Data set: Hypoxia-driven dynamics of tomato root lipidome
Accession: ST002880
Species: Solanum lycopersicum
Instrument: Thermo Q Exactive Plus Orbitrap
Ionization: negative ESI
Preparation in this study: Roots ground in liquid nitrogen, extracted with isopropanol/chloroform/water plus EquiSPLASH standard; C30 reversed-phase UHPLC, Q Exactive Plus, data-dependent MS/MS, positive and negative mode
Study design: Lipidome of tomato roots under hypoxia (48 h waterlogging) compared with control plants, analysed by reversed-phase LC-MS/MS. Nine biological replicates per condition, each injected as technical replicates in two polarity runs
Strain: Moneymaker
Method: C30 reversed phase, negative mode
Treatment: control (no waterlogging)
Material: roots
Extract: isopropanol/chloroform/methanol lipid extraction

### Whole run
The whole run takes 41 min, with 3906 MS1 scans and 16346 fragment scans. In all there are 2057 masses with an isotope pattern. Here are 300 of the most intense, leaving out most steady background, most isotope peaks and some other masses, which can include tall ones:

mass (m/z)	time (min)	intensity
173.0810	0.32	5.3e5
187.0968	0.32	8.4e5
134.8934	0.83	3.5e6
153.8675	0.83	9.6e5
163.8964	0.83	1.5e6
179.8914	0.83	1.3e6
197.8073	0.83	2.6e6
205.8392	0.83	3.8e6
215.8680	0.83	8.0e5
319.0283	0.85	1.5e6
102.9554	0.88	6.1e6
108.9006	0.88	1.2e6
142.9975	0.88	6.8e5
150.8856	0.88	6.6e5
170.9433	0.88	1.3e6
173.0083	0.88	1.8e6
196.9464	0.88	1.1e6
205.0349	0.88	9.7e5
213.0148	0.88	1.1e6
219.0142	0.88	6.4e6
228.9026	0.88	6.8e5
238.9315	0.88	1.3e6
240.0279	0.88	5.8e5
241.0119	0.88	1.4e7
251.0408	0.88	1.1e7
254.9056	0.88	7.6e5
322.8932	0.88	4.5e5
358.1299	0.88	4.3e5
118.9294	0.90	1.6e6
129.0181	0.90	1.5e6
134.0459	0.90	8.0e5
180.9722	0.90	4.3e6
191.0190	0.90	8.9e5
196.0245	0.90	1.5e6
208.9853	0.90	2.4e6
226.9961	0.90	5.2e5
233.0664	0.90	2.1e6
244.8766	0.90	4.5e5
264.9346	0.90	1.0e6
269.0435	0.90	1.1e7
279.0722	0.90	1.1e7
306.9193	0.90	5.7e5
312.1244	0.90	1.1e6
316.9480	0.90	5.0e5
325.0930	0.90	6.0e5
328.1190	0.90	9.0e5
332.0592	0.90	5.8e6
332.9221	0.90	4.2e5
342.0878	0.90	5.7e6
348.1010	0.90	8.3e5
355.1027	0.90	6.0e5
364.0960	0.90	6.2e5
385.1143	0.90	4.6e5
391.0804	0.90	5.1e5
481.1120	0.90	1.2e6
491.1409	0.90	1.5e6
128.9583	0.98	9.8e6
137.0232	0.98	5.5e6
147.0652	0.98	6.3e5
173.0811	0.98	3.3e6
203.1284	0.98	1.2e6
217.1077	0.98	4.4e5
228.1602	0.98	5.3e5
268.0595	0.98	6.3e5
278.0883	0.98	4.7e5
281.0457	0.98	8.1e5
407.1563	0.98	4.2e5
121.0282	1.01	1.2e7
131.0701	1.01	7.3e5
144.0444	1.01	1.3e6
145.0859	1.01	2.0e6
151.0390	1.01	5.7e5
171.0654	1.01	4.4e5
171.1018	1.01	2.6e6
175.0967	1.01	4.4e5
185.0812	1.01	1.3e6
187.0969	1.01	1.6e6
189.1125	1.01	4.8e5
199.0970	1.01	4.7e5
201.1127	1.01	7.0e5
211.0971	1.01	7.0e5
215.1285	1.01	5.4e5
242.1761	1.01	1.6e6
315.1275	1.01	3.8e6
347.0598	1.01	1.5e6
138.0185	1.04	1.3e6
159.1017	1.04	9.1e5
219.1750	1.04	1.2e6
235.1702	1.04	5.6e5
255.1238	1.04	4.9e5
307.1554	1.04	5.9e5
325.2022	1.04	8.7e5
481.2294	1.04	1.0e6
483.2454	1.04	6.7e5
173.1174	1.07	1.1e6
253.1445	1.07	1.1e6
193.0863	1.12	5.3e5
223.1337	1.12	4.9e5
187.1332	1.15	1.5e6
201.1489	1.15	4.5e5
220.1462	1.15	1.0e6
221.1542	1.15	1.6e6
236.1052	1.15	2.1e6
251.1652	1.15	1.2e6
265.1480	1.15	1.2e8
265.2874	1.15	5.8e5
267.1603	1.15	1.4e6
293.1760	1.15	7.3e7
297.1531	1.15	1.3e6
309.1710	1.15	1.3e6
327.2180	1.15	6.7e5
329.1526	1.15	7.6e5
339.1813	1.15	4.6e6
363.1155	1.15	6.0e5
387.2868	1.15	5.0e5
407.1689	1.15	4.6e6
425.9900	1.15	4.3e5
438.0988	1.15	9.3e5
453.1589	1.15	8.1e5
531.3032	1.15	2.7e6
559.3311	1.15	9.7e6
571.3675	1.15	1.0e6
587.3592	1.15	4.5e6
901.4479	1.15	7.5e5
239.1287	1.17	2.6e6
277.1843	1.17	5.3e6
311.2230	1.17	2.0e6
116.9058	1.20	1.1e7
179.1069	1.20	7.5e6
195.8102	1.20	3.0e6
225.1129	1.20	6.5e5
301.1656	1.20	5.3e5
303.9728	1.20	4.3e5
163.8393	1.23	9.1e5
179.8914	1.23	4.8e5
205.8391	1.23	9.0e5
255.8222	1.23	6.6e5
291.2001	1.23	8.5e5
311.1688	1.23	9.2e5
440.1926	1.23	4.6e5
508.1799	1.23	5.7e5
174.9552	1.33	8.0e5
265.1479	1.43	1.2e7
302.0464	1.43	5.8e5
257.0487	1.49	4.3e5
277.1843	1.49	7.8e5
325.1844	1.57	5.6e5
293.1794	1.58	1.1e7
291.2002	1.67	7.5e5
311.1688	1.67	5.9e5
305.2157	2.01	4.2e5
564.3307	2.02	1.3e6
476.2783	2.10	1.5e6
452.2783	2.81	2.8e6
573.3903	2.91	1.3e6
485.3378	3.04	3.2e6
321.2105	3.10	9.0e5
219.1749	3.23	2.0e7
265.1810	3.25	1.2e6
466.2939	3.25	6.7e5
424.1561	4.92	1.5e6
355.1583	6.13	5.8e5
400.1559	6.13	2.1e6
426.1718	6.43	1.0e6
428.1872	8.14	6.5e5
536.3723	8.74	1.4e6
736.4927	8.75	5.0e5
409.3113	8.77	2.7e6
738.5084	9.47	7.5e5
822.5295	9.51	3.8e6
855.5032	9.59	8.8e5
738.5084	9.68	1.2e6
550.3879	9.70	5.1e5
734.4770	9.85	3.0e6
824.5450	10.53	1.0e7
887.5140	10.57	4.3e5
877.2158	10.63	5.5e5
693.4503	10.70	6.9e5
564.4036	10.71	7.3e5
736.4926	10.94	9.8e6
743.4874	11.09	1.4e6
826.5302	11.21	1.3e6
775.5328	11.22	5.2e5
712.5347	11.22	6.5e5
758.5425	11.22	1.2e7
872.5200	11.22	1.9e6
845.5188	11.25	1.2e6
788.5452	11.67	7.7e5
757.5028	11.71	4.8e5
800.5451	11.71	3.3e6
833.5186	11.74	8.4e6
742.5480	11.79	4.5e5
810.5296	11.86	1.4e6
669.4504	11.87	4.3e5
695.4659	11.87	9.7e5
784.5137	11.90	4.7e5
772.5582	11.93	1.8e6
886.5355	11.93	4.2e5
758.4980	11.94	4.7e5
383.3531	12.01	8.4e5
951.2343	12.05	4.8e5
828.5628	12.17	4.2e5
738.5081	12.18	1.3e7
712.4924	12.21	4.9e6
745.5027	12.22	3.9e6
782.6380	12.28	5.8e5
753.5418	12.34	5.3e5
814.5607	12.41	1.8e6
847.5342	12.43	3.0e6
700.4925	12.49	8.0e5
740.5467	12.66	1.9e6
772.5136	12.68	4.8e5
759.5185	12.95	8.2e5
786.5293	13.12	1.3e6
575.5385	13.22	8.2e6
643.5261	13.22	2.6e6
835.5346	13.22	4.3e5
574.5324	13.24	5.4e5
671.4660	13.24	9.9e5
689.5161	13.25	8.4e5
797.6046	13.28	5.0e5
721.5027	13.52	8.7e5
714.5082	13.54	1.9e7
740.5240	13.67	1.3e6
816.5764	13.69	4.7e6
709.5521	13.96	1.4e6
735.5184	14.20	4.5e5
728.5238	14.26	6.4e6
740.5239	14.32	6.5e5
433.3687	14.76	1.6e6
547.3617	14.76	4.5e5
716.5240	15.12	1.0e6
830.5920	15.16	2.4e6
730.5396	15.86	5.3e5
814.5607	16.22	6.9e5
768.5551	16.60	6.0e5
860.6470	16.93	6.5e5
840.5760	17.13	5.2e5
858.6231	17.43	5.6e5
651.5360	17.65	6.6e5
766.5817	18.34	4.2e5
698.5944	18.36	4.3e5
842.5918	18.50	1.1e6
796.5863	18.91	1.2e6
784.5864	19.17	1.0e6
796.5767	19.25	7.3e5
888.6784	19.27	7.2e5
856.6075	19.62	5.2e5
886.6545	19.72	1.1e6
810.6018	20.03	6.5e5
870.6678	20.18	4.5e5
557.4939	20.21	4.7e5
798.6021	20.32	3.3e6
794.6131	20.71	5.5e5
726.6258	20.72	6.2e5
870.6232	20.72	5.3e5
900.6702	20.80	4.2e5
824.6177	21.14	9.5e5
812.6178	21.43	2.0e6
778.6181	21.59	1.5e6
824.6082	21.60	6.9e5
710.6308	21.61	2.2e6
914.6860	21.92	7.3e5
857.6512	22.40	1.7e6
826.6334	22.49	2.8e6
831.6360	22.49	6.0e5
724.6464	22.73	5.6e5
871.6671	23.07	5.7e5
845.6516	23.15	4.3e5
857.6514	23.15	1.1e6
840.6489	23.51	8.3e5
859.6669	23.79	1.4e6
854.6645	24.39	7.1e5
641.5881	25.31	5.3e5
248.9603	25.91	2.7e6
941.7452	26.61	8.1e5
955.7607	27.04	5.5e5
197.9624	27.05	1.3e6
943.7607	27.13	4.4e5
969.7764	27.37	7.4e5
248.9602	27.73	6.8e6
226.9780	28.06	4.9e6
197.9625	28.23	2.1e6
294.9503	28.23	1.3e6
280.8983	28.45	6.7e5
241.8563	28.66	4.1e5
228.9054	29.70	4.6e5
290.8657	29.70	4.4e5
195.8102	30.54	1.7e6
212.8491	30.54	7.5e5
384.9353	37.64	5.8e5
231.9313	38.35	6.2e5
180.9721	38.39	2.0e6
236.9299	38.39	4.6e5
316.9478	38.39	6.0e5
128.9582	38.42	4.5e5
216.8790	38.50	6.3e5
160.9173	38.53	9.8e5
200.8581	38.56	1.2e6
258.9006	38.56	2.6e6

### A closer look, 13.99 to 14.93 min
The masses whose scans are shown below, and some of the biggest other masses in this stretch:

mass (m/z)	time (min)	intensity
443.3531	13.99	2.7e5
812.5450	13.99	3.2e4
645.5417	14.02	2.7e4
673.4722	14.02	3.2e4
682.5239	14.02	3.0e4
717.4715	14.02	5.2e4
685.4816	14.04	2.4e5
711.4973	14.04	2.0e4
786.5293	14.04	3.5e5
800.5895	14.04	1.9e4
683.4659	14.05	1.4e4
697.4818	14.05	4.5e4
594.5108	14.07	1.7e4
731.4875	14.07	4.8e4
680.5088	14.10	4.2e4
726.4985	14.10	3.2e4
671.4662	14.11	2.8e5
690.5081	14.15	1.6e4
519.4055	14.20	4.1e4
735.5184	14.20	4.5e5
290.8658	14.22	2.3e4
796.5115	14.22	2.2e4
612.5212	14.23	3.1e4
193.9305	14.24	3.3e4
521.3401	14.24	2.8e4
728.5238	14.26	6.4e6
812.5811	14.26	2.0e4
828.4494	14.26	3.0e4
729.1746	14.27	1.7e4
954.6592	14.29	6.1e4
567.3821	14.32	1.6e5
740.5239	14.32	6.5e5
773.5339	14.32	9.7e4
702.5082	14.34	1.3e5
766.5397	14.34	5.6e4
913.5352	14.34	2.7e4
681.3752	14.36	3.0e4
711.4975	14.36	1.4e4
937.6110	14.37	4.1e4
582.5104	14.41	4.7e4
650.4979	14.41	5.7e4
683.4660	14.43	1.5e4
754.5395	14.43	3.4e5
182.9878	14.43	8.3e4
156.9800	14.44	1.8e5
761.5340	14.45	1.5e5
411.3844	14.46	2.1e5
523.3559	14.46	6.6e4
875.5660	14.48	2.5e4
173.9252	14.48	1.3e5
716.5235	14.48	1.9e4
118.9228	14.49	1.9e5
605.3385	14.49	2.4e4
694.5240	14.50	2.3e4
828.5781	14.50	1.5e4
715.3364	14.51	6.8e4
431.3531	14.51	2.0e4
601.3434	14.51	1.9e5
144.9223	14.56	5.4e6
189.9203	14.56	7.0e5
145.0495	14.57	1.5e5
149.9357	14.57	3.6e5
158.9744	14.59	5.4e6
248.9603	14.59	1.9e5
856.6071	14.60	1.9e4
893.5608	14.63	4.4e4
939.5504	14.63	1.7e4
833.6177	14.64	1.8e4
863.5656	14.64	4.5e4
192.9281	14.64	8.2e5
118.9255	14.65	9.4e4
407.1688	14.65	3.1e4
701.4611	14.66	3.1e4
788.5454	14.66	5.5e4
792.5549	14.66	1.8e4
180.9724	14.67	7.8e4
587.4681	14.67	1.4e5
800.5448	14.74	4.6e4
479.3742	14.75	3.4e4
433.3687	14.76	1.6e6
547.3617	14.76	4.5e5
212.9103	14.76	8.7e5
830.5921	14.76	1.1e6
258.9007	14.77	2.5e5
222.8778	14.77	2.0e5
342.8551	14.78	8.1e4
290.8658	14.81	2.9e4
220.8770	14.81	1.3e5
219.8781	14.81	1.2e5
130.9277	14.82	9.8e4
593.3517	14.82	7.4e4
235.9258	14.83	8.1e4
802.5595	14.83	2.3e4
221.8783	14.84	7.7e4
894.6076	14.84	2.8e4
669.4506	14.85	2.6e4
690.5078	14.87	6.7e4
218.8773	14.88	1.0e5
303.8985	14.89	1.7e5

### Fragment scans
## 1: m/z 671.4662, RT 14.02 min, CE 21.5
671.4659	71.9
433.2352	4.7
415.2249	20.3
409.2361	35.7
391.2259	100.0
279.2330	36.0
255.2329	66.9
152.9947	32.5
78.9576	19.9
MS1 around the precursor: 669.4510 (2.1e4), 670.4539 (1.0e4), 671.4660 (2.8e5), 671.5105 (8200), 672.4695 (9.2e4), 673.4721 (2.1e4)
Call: [M-H]- of PA 16:0_18:2, C37H69O8P (rule-based lipid annotation).
Fragment ions: 671.4659: C37H68O8P- (precursor); 433.2352: C21H38O7P-; 415.2249: C21H36O6P-; 409.2361: C19H38O7P-; 391.2259: C19H36O6P-; 279.2330: C18H31O2-; 255.2329: C16H31O2-

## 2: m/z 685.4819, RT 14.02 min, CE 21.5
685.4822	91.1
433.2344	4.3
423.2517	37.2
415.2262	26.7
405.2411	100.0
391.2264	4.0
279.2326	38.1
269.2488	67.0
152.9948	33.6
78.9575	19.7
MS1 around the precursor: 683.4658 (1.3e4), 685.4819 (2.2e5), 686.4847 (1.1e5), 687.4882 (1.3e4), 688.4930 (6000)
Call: PA 17:0_18:2, C38H71O8P, [M-H]-; phosphatidic acid by its class-specific fragments. Chain lengths come from the fragments; sn-positions and double-bond positions are open.
Fragment ions: 685.4822: C38H70O8P- (precursor); 423.2517: C20H40O7P-; 415.2262: C21H36O6P-; 405.2411: C20H38O6P-; 391.2264: C19H36O6P-; 279.2326: C18H31O2-; 269.2488: C17H33O2-; 152.9948: C3H6O5P-

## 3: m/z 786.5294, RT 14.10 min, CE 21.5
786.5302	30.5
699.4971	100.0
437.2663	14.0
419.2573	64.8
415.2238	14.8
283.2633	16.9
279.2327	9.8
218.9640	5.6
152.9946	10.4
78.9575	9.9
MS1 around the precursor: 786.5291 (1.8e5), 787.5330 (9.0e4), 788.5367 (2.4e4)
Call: The ion is C42H77NO10P-. Confidence 1.00.
Fragment ions: 786.5302: C42H77NO10P- (precursor); 699.4971: C39H72O8P- (loss of C3H5NO2); 437.2663: C21H42O7P-; 419.2573: C21H40O6P-; 283.2633: C18H35O2-; 279.2327: C18H31O2-

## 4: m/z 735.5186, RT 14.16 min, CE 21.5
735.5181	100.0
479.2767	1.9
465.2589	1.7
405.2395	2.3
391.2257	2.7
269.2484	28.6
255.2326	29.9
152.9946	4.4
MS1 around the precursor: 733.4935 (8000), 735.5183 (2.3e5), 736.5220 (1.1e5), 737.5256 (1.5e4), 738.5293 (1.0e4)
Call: PG 16:0_17:0, C39H77O10P, [M-H]-; phosphatidylglycerol (or its isomer BMP) by its class-specific fragments.
Fragment ions: 735.5181: C39H76O10P- (precursor); 479.2767: C23H44O8P-; 391.2257: C19H36O6P-; 269.2484: C17H33O2-; 255.2326: C16H31O2-

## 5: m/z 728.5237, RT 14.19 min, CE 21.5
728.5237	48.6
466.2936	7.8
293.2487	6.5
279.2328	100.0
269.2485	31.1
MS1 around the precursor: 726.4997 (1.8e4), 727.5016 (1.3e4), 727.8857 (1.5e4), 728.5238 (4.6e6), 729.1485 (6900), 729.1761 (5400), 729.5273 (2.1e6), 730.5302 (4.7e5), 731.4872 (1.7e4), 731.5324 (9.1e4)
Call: [M-H]- of PE 17:0_18:2, C40H76NO8P (rule-based lipid annotation). Chain lengths come from the fragments; sn-positions and double-bond positions are open.
Fragment ions: 728.5237: C40H75NO8P- (precursor); 466.2936: C22H45NO7P-; 293.2487: C19H33O2-; 279.2328: C18H31O2-; 269.2485: C17H33O2-

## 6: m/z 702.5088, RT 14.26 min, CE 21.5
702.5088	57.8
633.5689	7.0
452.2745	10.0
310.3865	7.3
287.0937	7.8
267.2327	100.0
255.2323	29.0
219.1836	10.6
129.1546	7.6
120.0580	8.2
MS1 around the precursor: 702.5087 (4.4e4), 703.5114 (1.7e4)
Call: C38H73NO8P-; most likely C38H74NO8P as [M-H]-. No structure assigned. Confidence 0.94.
Fragment ions: 702.5088: C38H73NO8P- (precursor); 267.2327: C17H31O2-; 255.2323: C16H31O2-

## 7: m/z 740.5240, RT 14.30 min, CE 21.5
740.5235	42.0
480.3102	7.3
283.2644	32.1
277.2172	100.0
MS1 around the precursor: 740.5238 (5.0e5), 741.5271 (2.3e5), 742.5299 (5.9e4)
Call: Level 3: PE 18:0_18:3 | C41H76NO8P | [M-H]-. Chain lengths come from the fragments; sn-positions and double-bond positions are open.
Fragment ions: 740.5235: C41H75NO8P- (precursor); 480.3102: C23H47NO7P-; 283.2644: C18H35O2-; 277.2172: C18H29O2-

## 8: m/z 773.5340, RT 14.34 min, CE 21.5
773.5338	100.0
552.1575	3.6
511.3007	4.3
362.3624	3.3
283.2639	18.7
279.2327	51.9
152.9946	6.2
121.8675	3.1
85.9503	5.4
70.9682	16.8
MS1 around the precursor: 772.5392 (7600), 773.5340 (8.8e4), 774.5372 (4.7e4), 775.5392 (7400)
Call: [M-H]- of PG 18:0_18:2, C42H79O10P (rule-based lipid annotation).
Fragment ions: 773.5338: C42H78O10P- (precursor); 283.2639: C18H35O2-; 279.2327: C18H31O2-

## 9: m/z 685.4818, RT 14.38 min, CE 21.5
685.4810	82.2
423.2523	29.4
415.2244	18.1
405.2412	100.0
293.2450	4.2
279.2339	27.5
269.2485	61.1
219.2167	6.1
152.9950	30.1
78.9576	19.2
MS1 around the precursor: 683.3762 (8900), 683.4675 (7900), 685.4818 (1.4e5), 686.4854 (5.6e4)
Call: PA 17:0_18:2, C38H71O8P, [M-H]-; phosphatidic acid by its class-specific fragments.
Fragment ions: 685.4810: C38H70O8P- (precursor); 423.2523: C20H40O7P-; 415.2244: C21H36O6P-; 405.2412: C20H38O6P-; 269.2485: C17H33O2-; 152.9950: C3H6O5P-

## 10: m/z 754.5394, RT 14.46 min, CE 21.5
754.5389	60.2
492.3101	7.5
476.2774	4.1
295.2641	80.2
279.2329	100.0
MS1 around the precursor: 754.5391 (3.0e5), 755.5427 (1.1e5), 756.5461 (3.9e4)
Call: C42H77NO8P-; most likely C42H78NO8P as [M-H]-. No structure assigned. Confidence 1.00. Likely class: Glycerophospholipids.
Fragment ions: 754.5389: C42H77NO8P- (precursor); 492.3101: C24H47NO7P-; 476.2774: C23H43NO7P-; 295.2641: C19H35O2-; 279.2329: C18H31O2-

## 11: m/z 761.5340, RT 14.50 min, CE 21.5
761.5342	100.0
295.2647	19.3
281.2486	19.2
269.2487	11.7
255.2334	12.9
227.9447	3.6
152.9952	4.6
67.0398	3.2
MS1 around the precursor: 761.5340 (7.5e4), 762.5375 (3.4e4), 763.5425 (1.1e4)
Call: Level 3: PG 35:1 | C41H79O10P | [M-H]-.
Fragment ions: 761.5342: C41H78O10P- (precursor); 295.2647: C19H35O2-; 281.2486: C18H33O2-; 269.2487: C17H33O2-; 255.2334: C16H31O2-; 152.9952: C3H6O5P-

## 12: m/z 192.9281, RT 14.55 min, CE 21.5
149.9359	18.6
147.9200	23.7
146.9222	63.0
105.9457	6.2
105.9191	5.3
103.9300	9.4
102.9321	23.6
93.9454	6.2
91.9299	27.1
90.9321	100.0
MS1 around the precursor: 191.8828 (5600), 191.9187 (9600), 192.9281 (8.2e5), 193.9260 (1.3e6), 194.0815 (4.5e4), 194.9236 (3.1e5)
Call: Reads as inorganic or metal-containing ion. Confidence 0.80.

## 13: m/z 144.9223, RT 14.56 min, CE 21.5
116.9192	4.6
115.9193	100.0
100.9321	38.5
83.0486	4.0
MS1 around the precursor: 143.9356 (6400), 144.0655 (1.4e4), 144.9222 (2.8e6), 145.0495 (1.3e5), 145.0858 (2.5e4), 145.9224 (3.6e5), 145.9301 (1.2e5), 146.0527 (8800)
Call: Reads as inorganic or metal-containing ion. Confidence 0.80.

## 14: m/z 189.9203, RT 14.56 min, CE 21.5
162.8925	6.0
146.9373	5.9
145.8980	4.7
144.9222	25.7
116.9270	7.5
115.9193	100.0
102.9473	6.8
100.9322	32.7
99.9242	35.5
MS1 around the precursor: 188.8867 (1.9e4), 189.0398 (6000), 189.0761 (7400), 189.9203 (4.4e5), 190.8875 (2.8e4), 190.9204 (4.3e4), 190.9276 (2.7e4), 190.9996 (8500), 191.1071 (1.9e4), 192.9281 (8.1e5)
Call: Reads as inorganic or metal-containing ion. Confidence 0.80.

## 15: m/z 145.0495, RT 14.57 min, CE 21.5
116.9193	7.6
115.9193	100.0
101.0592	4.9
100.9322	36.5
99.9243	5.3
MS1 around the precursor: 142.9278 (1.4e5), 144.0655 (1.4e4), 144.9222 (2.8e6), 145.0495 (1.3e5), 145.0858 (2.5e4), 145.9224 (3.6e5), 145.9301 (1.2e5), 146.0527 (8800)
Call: Reads as inorganic or metal-containing ion. Confidence 0.80. The spectrum may be mixed.

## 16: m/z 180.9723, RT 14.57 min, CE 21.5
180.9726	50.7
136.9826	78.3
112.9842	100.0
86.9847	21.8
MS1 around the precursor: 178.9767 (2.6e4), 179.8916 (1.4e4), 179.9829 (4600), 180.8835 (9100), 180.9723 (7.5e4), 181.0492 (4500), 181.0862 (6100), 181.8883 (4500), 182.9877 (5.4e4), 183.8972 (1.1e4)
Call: Reads as inorganic or metal-containing ion. This scan alone may not settle the call. Confidence 0.78.

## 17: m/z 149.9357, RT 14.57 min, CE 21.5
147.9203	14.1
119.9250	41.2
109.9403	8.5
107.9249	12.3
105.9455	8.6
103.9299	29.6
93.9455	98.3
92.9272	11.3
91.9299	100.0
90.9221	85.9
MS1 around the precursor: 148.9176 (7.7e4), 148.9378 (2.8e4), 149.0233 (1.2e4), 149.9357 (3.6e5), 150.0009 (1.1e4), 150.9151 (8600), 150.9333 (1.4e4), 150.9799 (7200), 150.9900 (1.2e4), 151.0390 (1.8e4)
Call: Reads as inorganic or metal-containing ion. Confidence 0.80.

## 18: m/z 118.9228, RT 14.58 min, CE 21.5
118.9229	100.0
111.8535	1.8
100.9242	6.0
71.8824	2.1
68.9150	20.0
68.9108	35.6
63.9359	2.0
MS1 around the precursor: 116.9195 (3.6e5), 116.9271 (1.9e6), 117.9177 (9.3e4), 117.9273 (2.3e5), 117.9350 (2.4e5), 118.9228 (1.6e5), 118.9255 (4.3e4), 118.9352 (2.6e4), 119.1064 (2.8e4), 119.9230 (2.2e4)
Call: Reads as inorganic or metal-containing ion. This scan alone may not settle the call. Confidence 0.78.

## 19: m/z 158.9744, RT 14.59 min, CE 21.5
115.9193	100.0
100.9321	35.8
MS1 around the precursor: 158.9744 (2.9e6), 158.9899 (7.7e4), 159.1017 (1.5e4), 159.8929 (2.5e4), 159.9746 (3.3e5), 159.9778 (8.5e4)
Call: Reads as inorganic or metal-containing ion. Confidence 0.80.

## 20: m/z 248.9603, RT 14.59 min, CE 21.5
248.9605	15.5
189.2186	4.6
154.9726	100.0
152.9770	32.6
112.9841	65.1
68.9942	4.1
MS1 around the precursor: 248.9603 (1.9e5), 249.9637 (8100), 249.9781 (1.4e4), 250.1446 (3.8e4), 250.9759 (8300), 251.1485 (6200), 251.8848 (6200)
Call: Reads as inorganic or metal-containing ion. Confidence 0.80.

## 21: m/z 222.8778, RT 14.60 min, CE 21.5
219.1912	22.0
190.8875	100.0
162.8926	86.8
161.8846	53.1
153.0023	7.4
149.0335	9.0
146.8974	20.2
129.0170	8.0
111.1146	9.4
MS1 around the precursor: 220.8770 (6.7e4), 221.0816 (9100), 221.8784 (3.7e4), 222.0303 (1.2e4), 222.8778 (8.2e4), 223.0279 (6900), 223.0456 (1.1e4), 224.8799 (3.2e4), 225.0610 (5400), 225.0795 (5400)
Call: Reads as inorganic or metal-containing ion. Confidence 0.80.

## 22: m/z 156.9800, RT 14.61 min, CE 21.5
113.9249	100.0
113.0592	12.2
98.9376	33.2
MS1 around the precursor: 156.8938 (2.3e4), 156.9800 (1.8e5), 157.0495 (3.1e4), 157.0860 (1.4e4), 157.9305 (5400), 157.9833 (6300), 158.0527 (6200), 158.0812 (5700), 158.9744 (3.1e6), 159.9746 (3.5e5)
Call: Reads as inorganic or metal-containing ion. Confidence 0.80.

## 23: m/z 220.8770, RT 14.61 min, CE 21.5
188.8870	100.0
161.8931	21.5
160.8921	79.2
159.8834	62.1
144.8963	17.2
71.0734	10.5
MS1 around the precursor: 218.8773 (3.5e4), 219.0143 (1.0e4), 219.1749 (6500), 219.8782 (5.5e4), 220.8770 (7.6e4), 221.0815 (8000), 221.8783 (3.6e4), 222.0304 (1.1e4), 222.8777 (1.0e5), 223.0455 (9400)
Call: Reads as inorganic or metal-containing ion. Confidence 0.80.

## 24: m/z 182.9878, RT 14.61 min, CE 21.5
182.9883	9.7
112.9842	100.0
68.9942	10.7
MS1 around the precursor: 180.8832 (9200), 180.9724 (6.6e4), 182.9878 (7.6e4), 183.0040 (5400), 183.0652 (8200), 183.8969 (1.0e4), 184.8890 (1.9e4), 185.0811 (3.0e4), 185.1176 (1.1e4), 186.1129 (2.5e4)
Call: Reads as inorganic or metal-containing ion. This scan alone may not settle the call. Confidence 0.78.

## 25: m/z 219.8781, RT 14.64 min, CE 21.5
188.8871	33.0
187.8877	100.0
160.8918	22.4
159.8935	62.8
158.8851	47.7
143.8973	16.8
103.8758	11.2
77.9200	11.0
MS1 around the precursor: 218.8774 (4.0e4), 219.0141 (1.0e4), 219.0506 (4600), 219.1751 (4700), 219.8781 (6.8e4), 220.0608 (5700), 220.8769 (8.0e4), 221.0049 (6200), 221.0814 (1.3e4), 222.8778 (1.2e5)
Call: Reads as inorganic or metal-containing ion. Confidence 0.80.

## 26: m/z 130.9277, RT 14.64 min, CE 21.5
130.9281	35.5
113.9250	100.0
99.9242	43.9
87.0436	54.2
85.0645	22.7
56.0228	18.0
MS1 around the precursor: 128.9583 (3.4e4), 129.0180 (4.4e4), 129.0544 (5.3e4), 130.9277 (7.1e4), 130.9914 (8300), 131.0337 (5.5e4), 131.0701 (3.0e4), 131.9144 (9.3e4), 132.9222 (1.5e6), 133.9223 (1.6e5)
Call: Reads as inorganic or metal-containing ion. Confidence 0.80. The spectrum may be mixed.

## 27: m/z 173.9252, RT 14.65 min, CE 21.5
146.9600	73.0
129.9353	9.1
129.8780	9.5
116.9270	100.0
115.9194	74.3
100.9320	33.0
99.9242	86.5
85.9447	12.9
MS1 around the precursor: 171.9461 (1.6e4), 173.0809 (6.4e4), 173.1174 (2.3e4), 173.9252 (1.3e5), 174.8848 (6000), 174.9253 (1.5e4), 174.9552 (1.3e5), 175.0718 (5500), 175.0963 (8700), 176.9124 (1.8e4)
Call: Reads as inorganic or metal-containing ion. Confidence 0.80.

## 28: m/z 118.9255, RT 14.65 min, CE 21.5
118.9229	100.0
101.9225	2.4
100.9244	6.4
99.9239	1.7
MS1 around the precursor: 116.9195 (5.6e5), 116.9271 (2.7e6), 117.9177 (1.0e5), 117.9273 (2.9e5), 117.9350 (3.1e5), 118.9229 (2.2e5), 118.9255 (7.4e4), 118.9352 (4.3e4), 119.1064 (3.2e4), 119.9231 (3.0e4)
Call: Reads as inorganic or metal-containing ion. Confidence 0.80.

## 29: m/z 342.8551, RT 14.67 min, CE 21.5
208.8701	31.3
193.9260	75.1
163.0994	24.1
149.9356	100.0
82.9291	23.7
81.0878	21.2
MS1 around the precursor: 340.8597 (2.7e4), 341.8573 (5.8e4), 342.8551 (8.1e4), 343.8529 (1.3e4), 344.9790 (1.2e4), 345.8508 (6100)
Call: Reads as inorganic or metal-containing ion. This scan alone may not settle the call. Confidence 0.78.

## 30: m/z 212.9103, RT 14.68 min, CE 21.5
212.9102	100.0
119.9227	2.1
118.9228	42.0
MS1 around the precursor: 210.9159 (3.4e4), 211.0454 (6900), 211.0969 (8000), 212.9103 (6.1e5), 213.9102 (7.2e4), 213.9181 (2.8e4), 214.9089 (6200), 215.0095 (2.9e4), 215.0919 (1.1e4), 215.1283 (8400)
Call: Reads as inorganic or metal-containing ion. Confidence 0.80.

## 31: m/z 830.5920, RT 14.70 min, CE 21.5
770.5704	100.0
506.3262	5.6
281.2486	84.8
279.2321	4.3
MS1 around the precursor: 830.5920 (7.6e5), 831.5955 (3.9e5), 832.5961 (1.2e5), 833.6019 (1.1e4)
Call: Level 3: PC 18:1_18:1 | C44H84NO8P | [M+HCOO]-. Chain lengths come from the fragments; sn-positions and double-bond positions are open.
Fragment ions: 770.5704: C43H81NO8P- (loss of C2H4O2); 506.3262: C25H49NO7P-; 281.2486: C18H33O2-; 279.2321: C18H31O2-

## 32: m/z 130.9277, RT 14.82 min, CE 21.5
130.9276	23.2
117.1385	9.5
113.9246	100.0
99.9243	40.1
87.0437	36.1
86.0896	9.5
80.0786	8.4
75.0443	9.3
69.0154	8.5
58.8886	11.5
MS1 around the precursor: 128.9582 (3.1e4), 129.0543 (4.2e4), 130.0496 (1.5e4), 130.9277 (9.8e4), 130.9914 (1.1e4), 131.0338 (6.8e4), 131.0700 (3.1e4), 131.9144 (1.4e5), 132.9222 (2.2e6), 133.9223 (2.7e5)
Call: Reads as inorganic or metal-containing ion. Confidence 0.80. The spectrum may be mixed.

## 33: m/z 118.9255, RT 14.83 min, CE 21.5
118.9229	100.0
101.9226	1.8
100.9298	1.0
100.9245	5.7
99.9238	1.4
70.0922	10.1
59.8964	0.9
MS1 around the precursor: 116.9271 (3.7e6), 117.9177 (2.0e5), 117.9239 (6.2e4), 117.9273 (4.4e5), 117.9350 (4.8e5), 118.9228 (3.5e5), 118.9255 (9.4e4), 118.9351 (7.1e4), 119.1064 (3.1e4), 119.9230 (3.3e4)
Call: Reads as inorganic or metal-containing ion. Confidence 0.80.

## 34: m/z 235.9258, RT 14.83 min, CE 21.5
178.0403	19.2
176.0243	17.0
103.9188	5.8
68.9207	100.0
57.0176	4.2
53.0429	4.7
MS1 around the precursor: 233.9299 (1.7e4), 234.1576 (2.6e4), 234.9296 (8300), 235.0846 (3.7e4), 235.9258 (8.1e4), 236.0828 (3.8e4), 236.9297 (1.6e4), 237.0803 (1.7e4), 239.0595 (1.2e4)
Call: Reads as inorganic or metal-containing ion. This scan alone may not settle the call. Confidence 0.78.

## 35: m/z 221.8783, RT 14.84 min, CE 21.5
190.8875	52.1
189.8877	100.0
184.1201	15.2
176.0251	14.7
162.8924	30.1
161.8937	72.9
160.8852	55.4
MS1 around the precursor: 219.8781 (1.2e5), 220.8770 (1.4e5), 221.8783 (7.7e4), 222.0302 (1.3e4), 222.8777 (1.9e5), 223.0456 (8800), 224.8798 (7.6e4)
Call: Reads as inorganic or metal-containing ion. Confidence 0.80.

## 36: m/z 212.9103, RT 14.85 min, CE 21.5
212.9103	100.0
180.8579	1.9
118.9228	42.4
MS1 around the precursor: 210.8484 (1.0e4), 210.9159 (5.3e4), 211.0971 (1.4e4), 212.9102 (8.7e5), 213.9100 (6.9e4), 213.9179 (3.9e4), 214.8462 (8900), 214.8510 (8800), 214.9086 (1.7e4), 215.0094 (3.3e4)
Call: Reads as inorganic or metal-containing ion. Confidence 0.80.

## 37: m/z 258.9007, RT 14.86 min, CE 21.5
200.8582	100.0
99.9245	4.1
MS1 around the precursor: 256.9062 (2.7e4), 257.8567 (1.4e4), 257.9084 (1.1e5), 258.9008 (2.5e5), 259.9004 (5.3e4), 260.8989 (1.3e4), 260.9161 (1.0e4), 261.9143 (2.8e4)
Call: Reads as inorganic or metal-containing ion. Confidence 0.65.

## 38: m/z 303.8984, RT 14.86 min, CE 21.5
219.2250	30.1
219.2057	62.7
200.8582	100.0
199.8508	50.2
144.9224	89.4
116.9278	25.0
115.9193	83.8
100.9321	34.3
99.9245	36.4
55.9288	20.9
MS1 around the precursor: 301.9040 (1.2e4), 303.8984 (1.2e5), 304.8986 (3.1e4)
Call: Reads as inorganic or metal-containing ion. Confidence 0.80.

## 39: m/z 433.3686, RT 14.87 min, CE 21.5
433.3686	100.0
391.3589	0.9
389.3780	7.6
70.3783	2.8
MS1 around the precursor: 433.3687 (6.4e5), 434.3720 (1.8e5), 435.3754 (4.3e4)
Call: C28H49O3-; most likely C28H50O3 as [M-H]-. No structure assigned. Confidence 1.00.
Fragment ions: 433.3686: C28H49O3- (precursor); 391.3589: C26H47O2- (loss of C2H2O); 389.3780: C27H49O- (loss of CO2)
Chance of each structure for C28H50O3 [M-H]-: 49% 4-hydroxy-6-tricosylpyran-2-one, CCCCCCCCCCCCCCCCCCCCCCCc1cc(O)cc(=O)o1; 51% something else

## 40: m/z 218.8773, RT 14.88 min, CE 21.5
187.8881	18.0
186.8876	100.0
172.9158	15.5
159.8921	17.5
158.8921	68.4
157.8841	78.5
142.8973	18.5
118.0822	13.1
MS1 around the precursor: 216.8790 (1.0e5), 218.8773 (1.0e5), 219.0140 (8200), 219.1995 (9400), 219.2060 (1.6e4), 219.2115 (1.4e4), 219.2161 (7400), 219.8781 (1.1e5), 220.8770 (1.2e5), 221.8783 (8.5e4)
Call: Reads as inorganic or metal-containing ion. Confidence 0.80.

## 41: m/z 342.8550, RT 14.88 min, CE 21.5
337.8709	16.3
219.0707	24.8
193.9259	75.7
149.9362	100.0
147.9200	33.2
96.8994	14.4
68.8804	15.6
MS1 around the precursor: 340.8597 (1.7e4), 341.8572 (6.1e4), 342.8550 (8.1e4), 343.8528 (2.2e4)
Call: Reads as inorganic or metal-containing ion. This scan alone may not settle the call. Confidence 0.78.

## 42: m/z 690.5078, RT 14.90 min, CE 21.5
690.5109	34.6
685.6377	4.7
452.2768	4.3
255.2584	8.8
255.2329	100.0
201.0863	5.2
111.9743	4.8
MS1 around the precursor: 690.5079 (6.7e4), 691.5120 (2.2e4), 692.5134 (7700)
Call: Probably PE 32:0, C37H74NO8P, as [M-H]-. Confidence 0.82.
Fragment ions: 690.5109: C37H73NO8P- (precursor); 452.2768: C21H43NO7P-; 255.2329: C16H31O2-

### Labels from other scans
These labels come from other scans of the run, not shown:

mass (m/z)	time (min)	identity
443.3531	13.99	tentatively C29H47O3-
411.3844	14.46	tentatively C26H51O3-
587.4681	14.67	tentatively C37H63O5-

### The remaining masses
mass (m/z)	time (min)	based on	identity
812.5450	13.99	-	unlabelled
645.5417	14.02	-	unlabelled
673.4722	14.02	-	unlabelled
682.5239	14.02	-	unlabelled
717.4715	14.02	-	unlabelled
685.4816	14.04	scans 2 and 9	PA 17:0_18:2, C38H71O8P [M-H]-
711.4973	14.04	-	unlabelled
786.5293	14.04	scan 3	C42H77NO10P-
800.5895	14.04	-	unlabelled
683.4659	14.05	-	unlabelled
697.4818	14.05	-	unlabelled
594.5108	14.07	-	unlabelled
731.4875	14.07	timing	probably [M+HCOO]- of the molecule that gives 685.4816 (PA 17:0_18:2)
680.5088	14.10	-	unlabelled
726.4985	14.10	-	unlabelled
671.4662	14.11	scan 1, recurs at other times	PA 16:0_18:2, C37H69O8P [M-H]- (perhaps background, or a peak's tail)
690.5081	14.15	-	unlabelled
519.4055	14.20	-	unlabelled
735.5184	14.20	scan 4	PG 16:0_17:0 or its isomer BMP, C39H77O10P [M-H]-
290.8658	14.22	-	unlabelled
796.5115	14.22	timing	probably [M-H+HCOONa]- of the molecule that gives 728.5238 (PE 17:0_18:2)
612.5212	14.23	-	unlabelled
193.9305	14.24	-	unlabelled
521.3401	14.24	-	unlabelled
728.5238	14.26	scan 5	PE 17:0_18:2, C40H76NO8P [M-H]-
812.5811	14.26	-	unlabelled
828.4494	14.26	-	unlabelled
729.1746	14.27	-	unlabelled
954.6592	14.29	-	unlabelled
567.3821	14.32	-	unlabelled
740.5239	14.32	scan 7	PE 18:0_18:3, C41H76NO8P [M-H]-
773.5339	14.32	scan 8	PG 18:0_18:2 or its isomer BMP, C42H79O10P [M-H]-
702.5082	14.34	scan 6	probably C38H74NO8P [M-H]-
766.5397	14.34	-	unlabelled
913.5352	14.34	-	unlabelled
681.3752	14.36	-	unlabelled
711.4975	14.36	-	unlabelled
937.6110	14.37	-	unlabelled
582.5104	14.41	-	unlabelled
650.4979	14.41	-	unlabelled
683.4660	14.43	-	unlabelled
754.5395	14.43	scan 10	probably C42H78NO8P [M-H]-
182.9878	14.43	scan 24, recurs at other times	probably an inorganic or metal-containing ion (perhaps background, or a peak's tail)
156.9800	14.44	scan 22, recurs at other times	probably an inorganic or metal-containing ion (perhaps background, or a peak's tail)
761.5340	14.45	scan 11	PG 35:1 or its isomer BMP, C41H79O10P [M-H]-
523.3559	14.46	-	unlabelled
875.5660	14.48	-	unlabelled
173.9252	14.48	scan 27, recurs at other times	probably an inorganic or metal-containing ion (perhaps background, or a peak's tail)
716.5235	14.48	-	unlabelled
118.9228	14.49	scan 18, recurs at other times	probably an inorganic or metal-containing ion (perhaps background, or a peak's tail)
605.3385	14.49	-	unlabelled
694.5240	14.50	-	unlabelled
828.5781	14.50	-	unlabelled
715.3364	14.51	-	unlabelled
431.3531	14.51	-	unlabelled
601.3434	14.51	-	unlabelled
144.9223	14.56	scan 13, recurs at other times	probably an inorganic or metal-containing ion (perhaps background, or a peak's tail)
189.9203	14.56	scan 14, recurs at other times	probably an inorganic or metal-containing ion (perhaps background, or a peak's tail)
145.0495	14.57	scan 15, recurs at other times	probably an inorganic or metal-containing ion (perhaps background, or a peak's tail)
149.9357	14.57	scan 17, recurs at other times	probably an inorganic or metal-containing ion (perhaps background, or a peak's tail)
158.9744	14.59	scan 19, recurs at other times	probably an inorganic or metal-containing ion (perhaps background, or a peak's tail)
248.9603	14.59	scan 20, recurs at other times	probably an inorganic or metal-containing ion (perhaps background, or a peak's tail)
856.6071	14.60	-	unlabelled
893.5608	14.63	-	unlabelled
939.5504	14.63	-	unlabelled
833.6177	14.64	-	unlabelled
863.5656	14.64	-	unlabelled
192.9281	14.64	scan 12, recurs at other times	probably an inorganic or metal-containing ion (perhaps background, or a peak's tail)
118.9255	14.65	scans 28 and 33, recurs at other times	probably an inorganic or metal-containing ion (perhaps background, or a peak's tail)
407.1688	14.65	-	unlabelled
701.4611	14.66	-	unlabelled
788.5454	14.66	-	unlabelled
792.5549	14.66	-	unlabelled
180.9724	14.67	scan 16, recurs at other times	probably an inorganic or metal-containing ion (perhaps background, or a peak's tail)
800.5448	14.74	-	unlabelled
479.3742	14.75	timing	probably [M+HCOO]- of the molecule that gives 433.3687 (C28H50O3)
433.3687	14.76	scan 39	probably C28H50O3 [M-H]-
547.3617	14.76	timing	probably [M+CF3COO]- of the molecule that gives 433.3687 (C28H50O3)
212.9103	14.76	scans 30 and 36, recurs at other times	probably an inorganic or metal-containing ion (perhaps background, or a peak's tail)
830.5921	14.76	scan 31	PC 18:1_18:1, C44H84NO8P [M+HCOO]-
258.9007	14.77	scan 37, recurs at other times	probably an inorganic or metal-containing ion (perhaps background, or a peak's tail)
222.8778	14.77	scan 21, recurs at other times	probably an inorganic or metal-containing ion (perhaps background, or a peak's tail)
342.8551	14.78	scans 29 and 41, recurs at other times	probably an inorganic or metal-containing ion (perhaps background, or a peak's tail)
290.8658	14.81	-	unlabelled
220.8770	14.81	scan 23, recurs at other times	probably an inorganic or metal-containing ion (perhaps background, or a peak's tail)
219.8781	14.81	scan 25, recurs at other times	probably an inorganic or metal-containing ion (perhaps background, or a peak's tail)
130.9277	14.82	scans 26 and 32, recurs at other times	probably an inorganic or metal-containing ion (perhaps background, or a peak's tail)
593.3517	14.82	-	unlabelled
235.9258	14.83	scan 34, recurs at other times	probably an inorganic or metal-containing ion (perhaps background, or a peak's tail)
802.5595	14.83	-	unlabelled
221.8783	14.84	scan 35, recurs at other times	probably an inorganic or metal-containing ion (perhaps background, or a peak's tail)
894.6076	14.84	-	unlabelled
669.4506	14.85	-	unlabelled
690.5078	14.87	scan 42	likely PE 32:0, C37H74NO8P [M-H]-
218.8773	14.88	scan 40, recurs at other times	probably an inorganic or metal-containing ion (perhaps background, or a peak's tail)
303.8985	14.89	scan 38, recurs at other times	probably an inorganic or metal-containing ion (perhaps background, or a peak's tail)

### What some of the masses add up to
- At 14.04 min, 2 masses probably come from one molecule, PA 17:0_18:2 (C38H71O8P): 685.4816 [M-H]- and 731.4875 [M+HCOO]-.
- At 14.26 min, 2 masses probably come from one molecule, PE 17:0_18:2 (C40H76NO8P): 728.5238 [M-H]- and 796.5115 [M-H+HCOONa]-.
- At 14.76 min, 3 masses probably come from one molecule, C28H50O3: 433.3687 [M-H]-, 479.3742 [M+HCOO]- and 547.3617 [M+CF3COO]-.